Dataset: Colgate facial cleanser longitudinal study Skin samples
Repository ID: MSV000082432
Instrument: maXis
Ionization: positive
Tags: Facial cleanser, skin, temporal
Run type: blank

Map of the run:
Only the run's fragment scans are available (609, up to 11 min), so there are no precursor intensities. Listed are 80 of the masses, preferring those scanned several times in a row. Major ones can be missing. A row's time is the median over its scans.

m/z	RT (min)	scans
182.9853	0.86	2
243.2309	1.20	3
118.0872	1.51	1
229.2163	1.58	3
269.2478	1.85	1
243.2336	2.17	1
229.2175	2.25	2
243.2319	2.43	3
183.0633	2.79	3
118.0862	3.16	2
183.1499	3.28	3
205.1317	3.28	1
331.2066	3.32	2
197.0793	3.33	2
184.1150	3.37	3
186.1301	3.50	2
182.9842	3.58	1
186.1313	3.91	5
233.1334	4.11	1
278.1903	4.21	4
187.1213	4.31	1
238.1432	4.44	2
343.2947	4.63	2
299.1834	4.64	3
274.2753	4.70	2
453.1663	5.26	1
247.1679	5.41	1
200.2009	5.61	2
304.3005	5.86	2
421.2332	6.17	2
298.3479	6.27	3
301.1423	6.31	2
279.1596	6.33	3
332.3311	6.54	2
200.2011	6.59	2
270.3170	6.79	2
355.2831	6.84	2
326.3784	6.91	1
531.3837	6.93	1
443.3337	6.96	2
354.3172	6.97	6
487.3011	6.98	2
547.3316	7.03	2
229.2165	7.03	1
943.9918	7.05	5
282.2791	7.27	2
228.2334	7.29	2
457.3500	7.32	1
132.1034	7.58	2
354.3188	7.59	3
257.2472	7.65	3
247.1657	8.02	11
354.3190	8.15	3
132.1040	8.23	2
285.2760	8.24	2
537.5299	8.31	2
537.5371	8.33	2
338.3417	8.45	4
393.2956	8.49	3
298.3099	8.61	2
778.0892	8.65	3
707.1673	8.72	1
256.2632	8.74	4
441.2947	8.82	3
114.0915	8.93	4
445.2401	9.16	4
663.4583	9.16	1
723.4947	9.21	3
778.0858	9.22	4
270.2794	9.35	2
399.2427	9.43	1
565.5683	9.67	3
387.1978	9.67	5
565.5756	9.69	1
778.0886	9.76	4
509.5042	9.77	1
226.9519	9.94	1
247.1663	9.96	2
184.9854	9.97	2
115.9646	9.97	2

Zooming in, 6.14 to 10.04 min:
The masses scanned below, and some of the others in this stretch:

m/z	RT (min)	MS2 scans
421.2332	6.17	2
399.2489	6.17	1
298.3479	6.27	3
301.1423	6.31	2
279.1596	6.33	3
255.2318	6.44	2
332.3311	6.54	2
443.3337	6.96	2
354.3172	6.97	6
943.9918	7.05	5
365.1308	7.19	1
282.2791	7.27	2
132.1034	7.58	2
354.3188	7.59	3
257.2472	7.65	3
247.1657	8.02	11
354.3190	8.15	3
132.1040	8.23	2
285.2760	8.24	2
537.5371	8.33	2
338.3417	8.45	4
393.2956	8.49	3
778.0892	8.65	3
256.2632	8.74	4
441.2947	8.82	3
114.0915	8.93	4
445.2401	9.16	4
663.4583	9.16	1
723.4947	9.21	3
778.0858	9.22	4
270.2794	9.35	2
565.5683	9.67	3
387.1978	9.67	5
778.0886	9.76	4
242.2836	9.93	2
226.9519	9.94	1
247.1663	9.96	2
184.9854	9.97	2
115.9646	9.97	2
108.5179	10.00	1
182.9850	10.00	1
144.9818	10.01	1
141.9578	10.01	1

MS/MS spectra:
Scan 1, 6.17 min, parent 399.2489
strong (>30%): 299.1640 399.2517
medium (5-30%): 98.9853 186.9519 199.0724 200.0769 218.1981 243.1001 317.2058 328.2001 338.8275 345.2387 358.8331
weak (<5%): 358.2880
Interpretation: The ion is C18H40O7P+.

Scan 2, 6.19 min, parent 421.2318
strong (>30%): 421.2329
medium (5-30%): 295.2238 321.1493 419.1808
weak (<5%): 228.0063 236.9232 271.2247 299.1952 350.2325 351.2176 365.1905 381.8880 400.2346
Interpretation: The ion is C18H39NaO7P+. A better scan would help confirm this.

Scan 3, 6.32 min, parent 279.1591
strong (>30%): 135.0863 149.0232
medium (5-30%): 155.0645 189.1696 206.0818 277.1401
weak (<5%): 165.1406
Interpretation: Ion C16H23O4+, likely [M+H]+ of C16H22O4; structure open. (p = 0.93).
Annotated peaks:
149.0232 C8H5O3+
Possible structures for C16H22O4 [M+H]+ (probability):
Diisobutyl phthalate, CC(C)COC(=O)c1ccccc1C(=O)OCC(C)C (0.13)
Octyl hydrogen phthalate, CCCCCCCCOC(=O)c1ccccc1C(=O)O (0.04)
Dibutyl phthalate, CCCCOC(=O)c1ccccc1C(=O)OCCCC (0.03)
none of these (0.80)

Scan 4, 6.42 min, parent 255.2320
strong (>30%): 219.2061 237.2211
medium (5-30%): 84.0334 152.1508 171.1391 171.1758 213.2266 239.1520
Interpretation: Ion C16H31O2+, likely [M+H]+ of C16H30O2; structure open. (p = 0.93).
Annotated peaks:
171.1391 C10H19O2+ (loss of C6H12)
237.2211 C16H29O+ (loss of H2O)

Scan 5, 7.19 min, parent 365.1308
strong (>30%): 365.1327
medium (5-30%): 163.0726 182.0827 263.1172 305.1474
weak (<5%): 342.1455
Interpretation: CCc1c(C(=O)NNC(=O)C(O)c2cc(F)cc(F)c2)ccc(O)c1C; C18H18F2N2O4, [M+H]+. No standard was run. (p = 0.91).
Annotated peaks:
182.0827 C6H13FNO4+
365.1327 C18H19F2N2O4+ precursor
Possible structures for C18H18F2N2O4 [M+H]+ (probability):
CCc1c(C(=O)NNC(=O)C(O)c2cc(F)cc(F)c2)ccc(O)c1C (0.91)
none of these (0.09)

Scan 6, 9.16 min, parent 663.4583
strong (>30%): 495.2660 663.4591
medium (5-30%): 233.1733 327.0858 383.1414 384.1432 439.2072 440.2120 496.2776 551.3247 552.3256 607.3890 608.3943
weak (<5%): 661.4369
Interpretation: Formula C42H63O4P, ion [M+H]+. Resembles Tris(2,4-di-tert-butylphenyl)phosphate (CC(C)(C)c1ccc(OP(=O)(Oc2ccc(C(C)(C)C)cc2C(C)(C)C)Oc2ccc(C(C)(C)C)cc2C(C)(C)C)c(C(C)(C)C)c1) but not peak for peak; possibly an isomer. Class: Organic acids and derivatives / Organic phosphoric acids and derivatives.
Annotated peaks:
383.1414 C22H24O4P+
495.2660 C30H40O4P+
551.3247 C34H48O4P+
607.3890 C38H56O4P+ (loss of C4H8)
663.4591 C42H64O4P+ precursor

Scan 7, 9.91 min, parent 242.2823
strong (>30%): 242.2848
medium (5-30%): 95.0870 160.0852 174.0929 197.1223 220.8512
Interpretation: The ion is C16H36N+. A better scan would help confirm this.

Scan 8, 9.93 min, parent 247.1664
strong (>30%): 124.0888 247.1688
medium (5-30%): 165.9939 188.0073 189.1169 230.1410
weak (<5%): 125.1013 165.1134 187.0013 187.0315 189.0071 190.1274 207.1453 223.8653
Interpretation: Possibly a dimer of the ion at 124.0888. Tentative formulas, best first: C11H23N2O4+ 0.15. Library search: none.

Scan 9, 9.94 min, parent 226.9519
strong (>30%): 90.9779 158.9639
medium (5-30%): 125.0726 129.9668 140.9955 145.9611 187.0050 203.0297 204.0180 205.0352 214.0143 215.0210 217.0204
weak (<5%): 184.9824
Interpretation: Likely salt cluster ion. A better scan would help confirm this. (p = 0.95)

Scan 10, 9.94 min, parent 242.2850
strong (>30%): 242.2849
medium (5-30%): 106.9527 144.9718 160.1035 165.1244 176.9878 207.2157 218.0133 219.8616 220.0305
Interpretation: Best ion formula, uncertain: C16H36N+. A better scan would help confirm this.

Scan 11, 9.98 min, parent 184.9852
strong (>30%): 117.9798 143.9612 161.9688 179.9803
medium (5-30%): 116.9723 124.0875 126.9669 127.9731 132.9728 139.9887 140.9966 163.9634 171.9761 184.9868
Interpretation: Likely inorganic or metal-containing ion. (p = 0.80)

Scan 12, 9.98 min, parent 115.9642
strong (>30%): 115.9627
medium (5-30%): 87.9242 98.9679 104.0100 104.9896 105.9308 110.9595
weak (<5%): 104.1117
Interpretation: Likely inorganic or metal-containing ion. A better scan would help confirm this. (p = 0.75)

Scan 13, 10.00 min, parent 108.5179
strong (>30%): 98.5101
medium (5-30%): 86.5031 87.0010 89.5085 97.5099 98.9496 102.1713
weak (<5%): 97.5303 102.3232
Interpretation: Likely inorganic or metal-containing ion. A better scan would help confirm this. (p = 0.73)

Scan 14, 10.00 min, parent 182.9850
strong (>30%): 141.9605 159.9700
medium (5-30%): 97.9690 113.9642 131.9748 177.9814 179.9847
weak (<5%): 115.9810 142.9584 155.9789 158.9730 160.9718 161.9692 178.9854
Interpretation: Likely inorganic or metal-containing ion. (p = 0.80)

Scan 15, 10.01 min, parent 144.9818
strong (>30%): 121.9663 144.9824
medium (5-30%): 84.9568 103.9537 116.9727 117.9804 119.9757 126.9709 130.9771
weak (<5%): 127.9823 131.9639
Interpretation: Best ion formula, uncertain: C5H2N2NaS+. A better scan would help confirm this.

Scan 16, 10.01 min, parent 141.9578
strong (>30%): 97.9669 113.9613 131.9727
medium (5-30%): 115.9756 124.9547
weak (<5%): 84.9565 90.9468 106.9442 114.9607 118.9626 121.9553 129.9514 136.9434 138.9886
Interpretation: Likely inorganic or metal-containing ion. (p = 0.80)

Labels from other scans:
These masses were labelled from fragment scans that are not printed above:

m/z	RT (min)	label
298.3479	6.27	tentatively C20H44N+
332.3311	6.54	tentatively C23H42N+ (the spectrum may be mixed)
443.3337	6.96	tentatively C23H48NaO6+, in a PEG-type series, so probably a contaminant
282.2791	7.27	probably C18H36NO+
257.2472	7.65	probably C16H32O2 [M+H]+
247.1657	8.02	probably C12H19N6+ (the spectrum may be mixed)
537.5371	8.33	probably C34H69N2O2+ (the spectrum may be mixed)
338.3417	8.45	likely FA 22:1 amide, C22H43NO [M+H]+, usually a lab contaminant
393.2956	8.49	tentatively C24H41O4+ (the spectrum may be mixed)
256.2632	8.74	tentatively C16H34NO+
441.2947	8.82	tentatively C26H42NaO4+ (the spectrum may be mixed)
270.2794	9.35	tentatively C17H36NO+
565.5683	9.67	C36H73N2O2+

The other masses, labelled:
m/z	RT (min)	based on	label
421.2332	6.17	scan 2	probably C18H39NaO7P+
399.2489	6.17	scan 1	probably C18H40O7P+
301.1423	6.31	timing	probably [M+Na]+ of the molecule that gives 279.1596 (C16H22O4)
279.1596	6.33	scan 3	probably C16H22O4 [M+H]+
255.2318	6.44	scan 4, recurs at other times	probably C16H30O2 [M+H]+ (perhaps background, or a peak's tail)
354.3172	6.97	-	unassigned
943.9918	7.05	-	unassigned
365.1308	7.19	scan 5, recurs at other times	CCc1c(C(=O)NNC(=O)C(O)c2cc(F)cc(F)c2)ccc(O)c1C, C18H18F2N2O4 [M+H]+ (perhaps background, or a peak's tail)
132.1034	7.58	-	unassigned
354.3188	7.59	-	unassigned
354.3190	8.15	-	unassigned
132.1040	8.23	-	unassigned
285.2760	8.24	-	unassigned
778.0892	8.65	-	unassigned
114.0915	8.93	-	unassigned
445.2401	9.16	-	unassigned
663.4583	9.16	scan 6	tentatively Tris(2,4-di-tert-butylphenyl)phosphate or an isomer, C42H63O4P [M+H]+, usually a lab contaminant
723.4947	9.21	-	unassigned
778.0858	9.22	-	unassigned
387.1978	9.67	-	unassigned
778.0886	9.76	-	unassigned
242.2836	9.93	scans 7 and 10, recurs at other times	probably C16H36N+ (perhaps background, or a peak's tail)
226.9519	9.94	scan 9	probably a salt cluster ion
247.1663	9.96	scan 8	unassigned
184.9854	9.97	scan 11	probably an inorganic or metal-containing ion
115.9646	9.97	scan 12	probably an inorganic or metal-containing ion
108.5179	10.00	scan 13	probably an inorganic or metal-containing ion
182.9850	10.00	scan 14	probably an inorganic or metal-containing ion
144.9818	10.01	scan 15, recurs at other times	tentatively C5H2N2NaS+ (perhaps background, or a peak's tail)
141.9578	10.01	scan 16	probably an inorganic or metal-containing ion

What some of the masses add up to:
- At 6.33 min, 2 masses probably come from one molecule, C16H22O4: 279.1596 [M+H]+ and 301.1423 [M+Na]+.